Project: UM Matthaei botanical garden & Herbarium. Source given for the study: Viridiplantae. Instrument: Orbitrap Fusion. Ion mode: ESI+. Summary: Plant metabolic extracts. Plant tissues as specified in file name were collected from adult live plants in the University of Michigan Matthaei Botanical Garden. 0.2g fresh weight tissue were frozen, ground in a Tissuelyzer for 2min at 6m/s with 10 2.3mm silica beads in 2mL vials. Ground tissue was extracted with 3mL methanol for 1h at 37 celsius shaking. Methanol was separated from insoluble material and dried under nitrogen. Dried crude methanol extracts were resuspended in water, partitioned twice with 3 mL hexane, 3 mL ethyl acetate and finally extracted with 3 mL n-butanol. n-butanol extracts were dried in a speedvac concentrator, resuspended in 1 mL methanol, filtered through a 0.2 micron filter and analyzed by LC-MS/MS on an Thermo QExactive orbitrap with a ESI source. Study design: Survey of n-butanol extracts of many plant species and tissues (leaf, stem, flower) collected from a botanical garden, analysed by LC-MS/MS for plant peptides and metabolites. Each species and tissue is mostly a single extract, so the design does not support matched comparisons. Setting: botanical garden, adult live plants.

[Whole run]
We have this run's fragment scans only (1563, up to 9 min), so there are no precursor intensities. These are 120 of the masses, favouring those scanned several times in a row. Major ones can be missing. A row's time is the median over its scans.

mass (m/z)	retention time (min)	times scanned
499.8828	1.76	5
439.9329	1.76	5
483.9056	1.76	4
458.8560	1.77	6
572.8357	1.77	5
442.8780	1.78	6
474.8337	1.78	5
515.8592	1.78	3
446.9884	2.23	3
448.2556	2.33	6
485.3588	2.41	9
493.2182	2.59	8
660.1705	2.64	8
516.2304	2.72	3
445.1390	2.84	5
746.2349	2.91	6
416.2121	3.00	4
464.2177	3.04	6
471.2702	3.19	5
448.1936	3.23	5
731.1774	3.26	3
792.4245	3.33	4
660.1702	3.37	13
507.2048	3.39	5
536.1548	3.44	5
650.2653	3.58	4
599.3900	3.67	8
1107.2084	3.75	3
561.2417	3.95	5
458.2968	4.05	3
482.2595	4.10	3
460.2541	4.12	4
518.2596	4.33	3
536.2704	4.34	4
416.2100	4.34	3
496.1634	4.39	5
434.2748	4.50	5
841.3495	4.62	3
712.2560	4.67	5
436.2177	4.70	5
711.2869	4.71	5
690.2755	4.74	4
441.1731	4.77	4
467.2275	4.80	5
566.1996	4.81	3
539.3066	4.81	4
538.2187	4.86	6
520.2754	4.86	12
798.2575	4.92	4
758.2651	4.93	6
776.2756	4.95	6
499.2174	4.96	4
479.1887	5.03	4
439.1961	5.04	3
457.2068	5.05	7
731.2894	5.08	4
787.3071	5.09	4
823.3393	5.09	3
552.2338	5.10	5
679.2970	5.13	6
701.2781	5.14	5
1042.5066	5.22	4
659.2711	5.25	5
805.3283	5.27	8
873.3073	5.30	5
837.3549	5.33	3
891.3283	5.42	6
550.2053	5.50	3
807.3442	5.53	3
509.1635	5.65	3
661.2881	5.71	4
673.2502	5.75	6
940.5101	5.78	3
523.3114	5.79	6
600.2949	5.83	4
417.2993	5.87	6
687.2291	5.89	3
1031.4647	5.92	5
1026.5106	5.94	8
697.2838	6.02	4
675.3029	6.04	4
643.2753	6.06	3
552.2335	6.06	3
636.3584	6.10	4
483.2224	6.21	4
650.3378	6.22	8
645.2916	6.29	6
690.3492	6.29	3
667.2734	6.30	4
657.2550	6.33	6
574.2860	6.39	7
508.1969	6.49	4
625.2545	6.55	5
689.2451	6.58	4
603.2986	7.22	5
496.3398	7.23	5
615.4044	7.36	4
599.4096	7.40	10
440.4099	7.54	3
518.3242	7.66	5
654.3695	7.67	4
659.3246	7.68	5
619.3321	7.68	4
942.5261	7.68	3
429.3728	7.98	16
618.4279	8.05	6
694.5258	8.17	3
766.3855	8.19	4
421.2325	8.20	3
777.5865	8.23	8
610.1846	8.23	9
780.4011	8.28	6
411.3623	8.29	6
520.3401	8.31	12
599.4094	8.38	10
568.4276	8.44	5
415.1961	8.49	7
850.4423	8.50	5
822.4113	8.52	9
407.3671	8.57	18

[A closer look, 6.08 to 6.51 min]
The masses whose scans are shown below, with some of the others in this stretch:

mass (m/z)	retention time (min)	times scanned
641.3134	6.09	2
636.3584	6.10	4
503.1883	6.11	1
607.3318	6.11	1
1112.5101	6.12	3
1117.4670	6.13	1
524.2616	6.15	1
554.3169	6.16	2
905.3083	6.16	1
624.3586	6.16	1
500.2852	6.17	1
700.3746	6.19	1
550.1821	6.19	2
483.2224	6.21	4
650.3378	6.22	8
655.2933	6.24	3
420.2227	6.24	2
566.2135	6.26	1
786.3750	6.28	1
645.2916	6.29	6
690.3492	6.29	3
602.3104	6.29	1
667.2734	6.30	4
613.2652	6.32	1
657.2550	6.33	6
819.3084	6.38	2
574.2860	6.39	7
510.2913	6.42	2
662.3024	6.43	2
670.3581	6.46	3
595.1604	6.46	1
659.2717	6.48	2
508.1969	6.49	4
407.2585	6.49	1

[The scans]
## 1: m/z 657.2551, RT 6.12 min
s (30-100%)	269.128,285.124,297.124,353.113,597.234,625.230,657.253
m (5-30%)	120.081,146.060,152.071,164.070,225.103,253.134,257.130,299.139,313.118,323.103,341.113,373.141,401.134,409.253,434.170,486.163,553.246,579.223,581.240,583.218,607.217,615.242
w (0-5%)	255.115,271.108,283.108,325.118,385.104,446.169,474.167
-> C35H37N4O9+; most likely C35H36N4O9 as [M+H]+. No structure assigned. Class: Tetrapyrroles and derivatives.
Peak assignments: 657.253 = C35H37N4O9+ precursor; 625.230 = C34H33N4O8+ loss of CH4O; 607.217 = C34H31N4O7+; 597.234 = C33H33N4O7+ loss of C2H4O2; 583.218 = C32H31N4O7+ loss of C3H6O2; 581.240 = C33H33N4O6+ loss of C2H4O3; 579.223 = C33H31N4O6+ loss of C2H6O3; 434.170 = C21H26N2O8+•; 409.253 = C30H33O+; 373.141 = C22H19N3O3+•; 353.113 = C19H17N2O5+; 341.113 = C18H17N2O5+; 323.103 = C18H15N2O4+; 313.118 = C17H17N2O4+; 299.139 = C17H19N2O3+; 297.124 = C17H17N2O3+; 285.124 = C16H17N2O3+; 271.108 = C15H15N2O3+; 269.128 = C16H17N2O2+; 257.130 = C15H17N2O2+; 253.134 = C16H17N2O+; 225.103 = C14H13N2O+; 164.070 = C9H10NO2+; 152.071 = C8H10NO2+; 146.060 = C9H8NO+; 120.081 = C8H10N+
Possible structures for C35H36N4O9 [M+H]+ (probability): C=CC1=C(C)C(=Cc2[nH]c(C3c4[nH]c(Cc5[nH]c(C=O)c(C)c5CC(=O)O)c(C)c4C(=O)C3C(=O)OC)c(CCC(=O)O)c2C)NC1=O (in silico) 0.13; none of these 0.87

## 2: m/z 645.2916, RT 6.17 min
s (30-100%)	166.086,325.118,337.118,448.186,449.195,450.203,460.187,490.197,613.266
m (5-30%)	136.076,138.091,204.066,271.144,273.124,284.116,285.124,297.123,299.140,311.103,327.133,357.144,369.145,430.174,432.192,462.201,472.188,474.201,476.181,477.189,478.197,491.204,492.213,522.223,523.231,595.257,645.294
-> C35H41N4O8+; most likely C35H40N4O8 as [M+H]+. No structure assigned.
Peak assignments: 645.294 = C35H41N4O8+ precursor; 613.266 = C34H37N4O7+ loss of CH4O; 595.257 = C34H35N4O6+; 523.231 = C28H33N3O7+•; 522.223 = C28H32N3O7+; 492.213 = C27H30N3O6+; 491.204 = C27H29N3O6+•; 490.197 = C27H28N3O6+; 478.197 = C26H28N3O6+; 477.189 = C26H27N3O6+•; 476.181 = C26H26N3O6+; 474.201 = C27H28N3O5+; 472.188 = C27H26N3O5+; 462.201 = C23H30N2O8+•; 460.187 = C26H26N3O5+; 450.203 = C25H28N3O5+; 448.186 = C25H26N3O5+; 432.192 = C25H26N3O4+; 430.174 = C22H26N2O7+•; 369.145 = C20H21N2O5+; 357.144 = C19H21N2O5+; 337.118 = C19H17N2O4+; 327.133 = C18H19N2O4+; 325.118 = C18H17N2O4+; 311.103 = C17H15N2O4+; 299.140 = C17H19N2O3+; 297.123 = C17H17N2O3+; 285.124 = C16H17N2O3+; 273.124 = C15H17N2O3+; 271.144 = C16H19N2O2+; 204.066 = C11H10NO3+; 166.086 = C9H12NO2+; 138.091 = C8H12NO+; 136.076 = C8H10NO+

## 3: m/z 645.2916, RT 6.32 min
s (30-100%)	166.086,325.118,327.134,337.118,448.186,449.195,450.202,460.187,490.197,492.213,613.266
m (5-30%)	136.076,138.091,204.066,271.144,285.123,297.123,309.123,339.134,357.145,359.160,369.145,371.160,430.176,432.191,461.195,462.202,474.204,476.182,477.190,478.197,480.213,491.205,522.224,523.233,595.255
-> C35H41N4O8+; most likely C35H40N4O8 as [M+H]+. No structure assigned.
Peak assignments: 613.266 = C34H37N4O7+ loss of CH4O; 595.255 = C34H35N4O6+; 522.224 = C28H32N3O7+; 492.213 = C27H30N3O6+; 490.197 = C27H28N3O6+; 480.213 = C26H30N3O6+; 478.197 = C26H28N3O6+; 476.182 = C26H26N3O6+; 474.204 = C27H28N3O5+; 462.202 = C26H28N3O5+; 461.195 = C28H29O6+; 460.187 = C26H26N3O5+; 450.202 = C25H28N3O5+; 448.186 = C25H26N3O5+; 432.191 = C25H26N3O4+; 430.176 = C25H24N3O4+; 371.160 = C20H23N2O5+; 369.145 = C20H21N2O5+; 359.160 = C19H23N2O5+; 357.145 = C19H21N2O5+; 339.134 = C19H19N2O4+; 337.118 = C19H17N2O4+; 327.134 = C18H19N2O4+; 325.118 = C18H17N2O4+; 309.123 = C18H17N2O3+; 297.123 = C17H17N2O3+; 285.123 = C16H17N2O3+; 271.144 = C16H19N2O2+; 204.066 = C11H10NO3+; 166.086 = C9H12NO2+; 138.091 = C8H12NO+; 136.076 = C8H10NO+

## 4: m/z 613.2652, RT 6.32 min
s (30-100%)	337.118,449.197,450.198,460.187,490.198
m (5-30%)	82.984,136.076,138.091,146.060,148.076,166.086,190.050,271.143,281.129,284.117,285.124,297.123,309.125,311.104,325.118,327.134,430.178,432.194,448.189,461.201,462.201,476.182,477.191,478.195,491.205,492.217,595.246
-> C34H37N4O7+; most likely C34H36N4O7 as [M+H]+. No structure assigned. Class: Tetrapyrroles and derivatives.
Peak assignments: 492.217 = C32H30NO4+; 491.205 = C27H29N3O6+•; 490.198 = C27H28N3O6+; 476.182 = C26H26N3O6+; 460.187 = C26H26N3O5+; 450.198 = C32H24N3+; 337.118 = C19H17N2O4+; 327.134 = C18H19N2O4+; 325.118 = C18H17N2O4+; 311.104 = C17H15N2O4+; 297.123 = C17H17N2O3+; 285.124 = C16H17N2O3+; 281.129 = C17H17N2O2+; 271.143 = C16H19N2O2+; 190.050 = C10H8NO3+; 166.086 = C9H12NO2+; 148.076 = C9H10NO+; 146.060 = C9H8NO+; 138.091 = C8H12NO+; 136.076 = C8H10NO+

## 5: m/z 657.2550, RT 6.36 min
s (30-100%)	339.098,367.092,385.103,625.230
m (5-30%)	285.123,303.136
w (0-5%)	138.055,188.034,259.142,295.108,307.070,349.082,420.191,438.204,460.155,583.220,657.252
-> Best ion formula, uncertain: C35H37N4O9+. Class: Tetrapyrroles and derivatives.
Peak assignments: 657.252 = C35H37N4O9+ precursor; 625.230 = C34H33N4O8+ loss of CH4O; 385.103 = C19H17N2O7+; 367.092 = C19H15N2O6+; 349.082 = C19H13N2O5+; 339.098 = C18H15N2O5+; 285.123 = C16H17N2O3+

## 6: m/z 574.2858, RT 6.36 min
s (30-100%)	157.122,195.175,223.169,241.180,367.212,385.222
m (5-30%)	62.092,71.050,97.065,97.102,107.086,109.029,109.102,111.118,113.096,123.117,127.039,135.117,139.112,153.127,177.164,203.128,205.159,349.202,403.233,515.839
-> Best ion formula, uncertain: C27H44NO12+.
Peak assignments: 403.233 = C20H35O8+; 385.222 = C20H33O7+; 367.212 = C20H31O6+; 349.202 = C20H29O5+; 241.180 = C14H25O3+; 223.169 = C14H23O2+; 205.159 = C14H21O+; 203.128 = C10H19O4+; 195.175 = C13H23O+; 177.164 = C13H21+; 157.122 = C9H17O2+; 153.127 = C10H17O+; 139.112 = C9H15O+; 135.117 = C10H15+; 127.039 = C6H7O3+; 123.117 = C9H15+; 113.096 = C7H13O+; 111.118 = C8H15+; 109.102 = C8H13+; 109.029 = C6H5O2+; 107.086 = C8H11+; 97.102 = C7H13+; 97.065 = C6H9O+; 71.050 = C4H7O+

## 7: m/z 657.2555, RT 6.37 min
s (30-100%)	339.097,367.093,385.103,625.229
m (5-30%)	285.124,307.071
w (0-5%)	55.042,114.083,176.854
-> Best ion formula, uncertain: C35H37N4O9+. Class: Tetrapyrroles and derivatives.
Peak assignments: 625.229 = C34H33N4O8+ loss of CH4O; 385.103 = C19H17N2O7+; 367.093 = C19H15N2O6+; 339.097 = C18H15N2O5+; 307.071 = C17H11N2O4+; 285.124 = C16H17N2O3+

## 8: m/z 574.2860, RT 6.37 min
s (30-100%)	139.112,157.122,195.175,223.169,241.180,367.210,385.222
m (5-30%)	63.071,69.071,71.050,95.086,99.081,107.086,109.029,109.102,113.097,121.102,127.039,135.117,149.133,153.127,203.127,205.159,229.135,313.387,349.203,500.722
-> Best ion formula, uncertain: C27H44NO12+.
Peak assignments: 385.222 = C20H33O7+; 241.180 = C14H25O3+; 223.169 = C14H23O2+; 205.159 = C14H21O+; 195.175 = C13H23O+; 157.122 = C9H17O2+; 153.127 = C10H17O+; 149.133 = C11H17+; 139.112 = C9H15O+; 135.117 = C10H15+; 127.039 = C6H7O3+; 121.102 = C9H13+; 113.097 = C7H13O+; 109.102 = C8H13+; 109.029 = C6H5O2+; 107.086 = C8H11+; 99.081 = C6H11O+; 95.086 = C7H11+; 71.050 = C4H7O+; 69.071 = C5H9+

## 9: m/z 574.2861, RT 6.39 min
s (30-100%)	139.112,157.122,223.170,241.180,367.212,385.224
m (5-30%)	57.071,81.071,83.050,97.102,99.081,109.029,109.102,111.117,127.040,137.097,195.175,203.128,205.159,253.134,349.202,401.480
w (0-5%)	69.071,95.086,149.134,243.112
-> Best ion formula, uncertain: C27H44NO12+.
Peak assignments: 367.212 = C20H31O6+; 349.202 = C20H29O5+; 241.180 = C14H25O3+; 223.170 = C14H23O2+; 205.159 = C14H21O+; 203.128 = C10H19O4+; 195.175 = C13H23O+; 157.122 = C9H17O2+; 139.112 = C9H15O+; 137.097 = C9H13O+; 127.040 = C6H7O3+; 111.117 = C8H15+; 109.102 = C8H13+; 109.029 = C6H5O2+; 99.081 = C6H11O+; 97.102 = C7H13+; 95.086 = C7H11+; 83.050 = C5H7O+; 81.071 = C6H9+; 69.071 = C5H9+

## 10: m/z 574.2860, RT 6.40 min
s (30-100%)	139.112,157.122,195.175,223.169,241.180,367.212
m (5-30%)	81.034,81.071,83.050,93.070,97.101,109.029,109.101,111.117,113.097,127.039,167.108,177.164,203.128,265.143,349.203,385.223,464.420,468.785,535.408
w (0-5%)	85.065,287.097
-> Best ion formula, uncertain: C27H44NO12+.
Peak assignments: 385.223 = C20H33O7+; 367.212 = C20H31O6+; 287.097 = C9H19O10+; 265.143 = C15H21O4+; 241.180 = C14H25O3+; 223.169 = C14H23O2+; 203.128 = C10H19O4+; 195.175 = C13H23O+; 177.164 = C13H21+; 157.122 = C9H17O2+; 139.112 = C9H15O+; 127.039 = C6H7O3+; 113.097 = C7H13O+; 111.117 = C8H15+; 109.101 = C8H13+; 109.029 = C6H5O2+; 97.101 = C7H13+; 93.070 = C7H9+; 85.065 = C5H9O+; 83.050 = C5H7O+; 81.071 = C6H9+; 81.034 = C5H5O+

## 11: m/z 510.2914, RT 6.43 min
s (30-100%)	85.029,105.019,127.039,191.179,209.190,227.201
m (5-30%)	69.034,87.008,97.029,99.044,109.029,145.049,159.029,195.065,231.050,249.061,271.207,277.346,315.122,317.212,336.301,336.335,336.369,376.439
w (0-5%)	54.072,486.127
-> Candidate ion formulas, none certain: C23H44NO11+, score 0.79. If right, neutral C23H40O11, [M+NH4]+. Under C23H44NO11+: assigned product ions: 317.212 C20H29O3+, 271.207 C19H27O+, 249.061 C9H13O8+, 231.050 C9H11O7+, 227.201 C14H27O2+, 209.190 C14H25O+, 195.065 C10H11O4+, 191.179 C14H23+, 159.029 C6H7O5+, 145.049 C6H9O4+, 127.039 C6H7O3+, 109.029 C6H5O2+, 105.019 C3H5O4+, 99.044 C5H7O2+, 97.029 C5H5O2+, 87.008 C3H3O3+, 85.029 C4H5O2+, 69.034 C4H5O+.

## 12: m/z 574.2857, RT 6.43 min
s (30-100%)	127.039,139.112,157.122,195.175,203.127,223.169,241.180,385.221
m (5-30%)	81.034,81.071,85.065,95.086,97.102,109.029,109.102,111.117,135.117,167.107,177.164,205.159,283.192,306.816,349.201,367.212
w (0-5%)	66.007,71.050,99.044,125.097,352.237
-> Best ion formula, uncertain: C27H44NO12+.
Peak assignments: 367.212 = C20H31O6+; 349.201 = C20H29O5+; 241.180 = C14H25O3+; 223.169 = C14H23O2+; 205.159 = C14H21O+; 203.127 = C10H19O4+; 195.175 = C13H23O+; 177.164 = C13H21+; 167.107 = C10H15O2+; 157.122 = C9H17O2+; 139.112 = C9H15O+; 135.117 = C10H15+; 127.039 = C6H7O3+; 125.097 = C8H13O+; 111.117 = C8H15+; 109.102 = C8H13+; 109.029 = C6H5O2+; 99.044 = C5H7O2+; 97.102 = C7H13+; 95.086 = C7H11+; 85.065 = C5H9O+; 81.071 = C6H9+; 81.034 = C5H5O+; 71.050 = C4H7O+

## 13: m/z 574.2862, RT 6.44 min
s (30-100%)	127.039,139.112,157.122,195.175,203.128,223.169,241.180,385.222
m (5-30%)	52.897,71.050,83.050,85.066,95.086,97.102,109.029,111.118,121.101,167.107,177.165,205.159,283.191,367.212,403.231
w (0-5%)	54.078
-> Best ion formula, uncertain: C27H44NO12+.
Peak assignments: 385.222 = C20H33O7+; 367.212 = C20H31O6+; 283.191 = C16H27O4+; 241.180 = C14H25O3+; 223.169 = C14H23O2+; 205.159 = C14H21O+; 203.128 = C10H19O4+; 195.175 = C13H23O+; 177.165 = C13H21+; 167.107 = C10H15O2+; 157.122 = C9H17O2+; 139.112 = C9H15O+; 127.039 = C6H7O3+; 121.101 = C9H13+; 111.118 = C8H15+; 109.029 = C6H5O2+; 97.102 = C7H13+; 95.086 = C7H11+; 85.066 = C5H9O+; 83.050 = C5H7O+; 71.050 = C4H7O+

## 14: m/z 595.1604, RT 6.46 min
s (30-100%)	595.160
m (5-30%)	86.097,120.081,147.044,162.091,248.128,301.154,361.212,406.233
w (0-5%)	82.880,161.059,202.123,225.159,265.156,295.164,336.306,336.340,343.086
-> By mass alone: 120.081 C8H10N+, 86.097 C5H12N+.

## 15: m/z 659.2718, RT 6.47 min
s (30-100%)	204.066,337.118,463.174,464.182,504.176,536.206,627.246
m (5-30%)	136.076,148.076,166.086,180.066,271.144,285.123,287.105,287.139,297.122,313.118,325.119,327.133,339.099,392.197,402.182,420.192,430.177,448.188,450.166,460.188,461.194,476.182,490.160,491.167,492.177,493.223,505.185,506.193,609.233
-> C35H39N4O9+; most likely C35H38N4O9 as [M+H]+. No structure assigned. A better scan would help confirm this.
Peak assignments: 627.246 = C34H35N4O8+ loss of CH4O; 609.233 = C34H33N4O7+; 536.206 = C33H30NO6+; 506.193 = C27H28N3O7+; 505.185 = C29H29O8+; 504.176 = C27H26N3O7+; 492.177 = C26H26N3O7+; 490.160 = C26H24N3O7+; 476.182 = C26H26N3O6+; 464.182 = C25H26N3O6+; 460.188 = C26H26N3O5+; 450.166 = C24H24N3O6+; 448.188 = C25H26N3O5+; 430.177 = C25H24N3O4+; 420.192 = C24H26N3O4+; 402.182 = C24H24N3O3+; 392.197 = C23H26N3O3+; 339.099 = C18H15N2O5+; 337.118 = C19H17N2O4+; 327.133 = C18H19N2O4+; 325.119 = C18H17N2O4+; 313.118 = C17H17N2O4+; 287.139 = C16H19N2O3+; 285.123 = C16H17N2O3+; 271.144 = C16H19N2O2+; 204.066 = C11H10NO3+; 180.066 = C9H10NO3+; 166.086 = C9H12NO2+; 148.076 = C9H10NO+; 136.076 = C8H10NO+
Possible structures for C35H38N4O9 [M+H]+ (probability): COC(=O)C1C(=O)c2c([nH]c(Cc3[nH]c(C=O)c(C)c3CCO)c2C)C1c1[nH]c(C=C2NC(=O)C(C3CO3)=C2C)c(C)c1CCC(=O)O (in silico) 0.14; none of these 0.86

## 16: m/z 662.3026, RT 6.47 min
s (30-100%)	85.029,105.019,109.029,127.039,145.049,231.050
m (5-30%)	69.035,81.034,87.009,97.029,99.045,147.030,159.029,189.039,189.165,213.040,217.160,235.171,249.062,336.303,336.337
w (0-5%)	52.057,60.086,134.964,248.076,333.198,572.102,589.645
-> C30H48NO15+; most likely C30H44O15 as [M+NH4]+. No structure assigned. Class: Prenol lipids.
Peak assignments: 248.076 = C9H14NO7+; 231.050 = C9H11O7+; 217.160 = C15H21O+; 213.040 = C9H9O6+; 189.165 = C14H21+; 189.039 = C7H9O6+; 159.029 = C6H7O5+; 147.030 = C5H7O5+; 145.049 = C6H9O4+; 127.039 = C6H7O3+; 109.029 = C6H5O2+; 105.019 = C3H5O4+; 99.045 = C5H7O2+; 97.029 = C5H5O2+; 87.009 = C3H3O3+; 85.029 = C4H5O2+; 81.034 = C5H5O+; 69.035 = C4H5O+

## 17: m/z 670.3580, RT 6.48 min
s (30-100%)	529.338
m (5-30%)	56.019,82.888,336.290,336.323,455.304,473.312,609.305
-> Neutral losses: C2H8NO4P to 529.338. Candidate ion formulas, none certain: C37H52NO10+, score 0.48.

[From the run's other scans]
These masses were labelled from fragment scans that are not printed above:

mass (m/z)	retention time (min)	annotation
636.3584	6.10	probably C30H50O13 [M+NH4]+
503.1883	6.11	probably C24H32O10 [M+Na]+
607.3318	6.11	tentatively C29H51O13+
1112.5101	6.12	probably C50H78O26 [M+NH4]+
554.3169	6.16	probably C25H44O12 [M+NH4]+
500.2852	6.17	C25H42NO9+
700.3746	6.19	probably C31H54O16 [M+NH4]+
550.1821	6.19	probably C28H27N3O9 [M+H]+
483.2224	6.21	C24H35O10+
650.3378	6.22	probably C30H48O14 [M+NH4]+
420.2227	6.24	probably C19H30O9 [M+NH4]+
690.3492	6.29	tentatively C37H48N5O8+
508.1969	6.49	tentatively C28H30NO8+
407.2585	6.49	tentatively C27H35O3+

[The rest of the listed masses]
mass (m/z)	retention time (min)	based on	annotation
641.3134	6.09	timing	probably [M+Na]+ of the molecule that gives 636.3584 (C30H50O13)
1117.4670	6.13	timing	probably [M+Na]+ of the molecule that gives 1112.5101 (C50H78O26)
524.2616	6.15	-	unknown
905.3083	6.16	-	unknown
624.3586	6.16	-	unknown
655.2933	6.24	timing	probably [M+Na]+ of the molecule that gives 650.3378 (C30H48O14)
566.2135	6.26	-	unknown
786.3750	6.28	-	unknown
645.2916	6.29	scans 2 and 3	probably C35H40N4O8 [M+H]+
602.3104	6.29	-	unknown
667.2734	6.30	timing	probably [M+Na]+ of the molecule that gives 645.2916 (C35H40N4O8)
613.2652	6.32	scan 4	probably C34H36N4O7 [M+H]+
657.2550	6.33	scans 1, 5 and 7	probably C35H36N4O9 [M+H]+
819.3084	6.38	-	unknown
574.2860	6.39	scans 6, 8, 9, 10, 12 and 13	tentatively C27H44NO12+
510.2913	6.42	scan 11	unknown
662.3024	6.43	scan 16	probably C30H44O15 [M+NH4]+
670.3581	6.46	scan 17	unknown
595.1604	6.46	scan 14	unknown
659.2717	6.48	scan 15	probably C35H38N4O9 [M+H]+

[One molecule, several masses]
- At 6.10 min, 2 masses probably come from one molecule, C30H50O13: 636.3584 [M+NH4]+ and 641.3134 [M+Na]+.
- At 6.12 min, 2 masses probably come from one molecule, C50H78O26: 1112.5101 [M+NH4]+ and 1117.4670 [M+Na]+.
- At 6.22 min, 2 masses probably come from one molecule, C30H48O14: 650.3378 [M+NH4]+ and 655.2933 [M+Na]+.
- At 6.29 min, 2 masses probably come from one molecule, C35H40N4O8: 645.2916 [M+H]+ and 667.2734 [M+Na]+.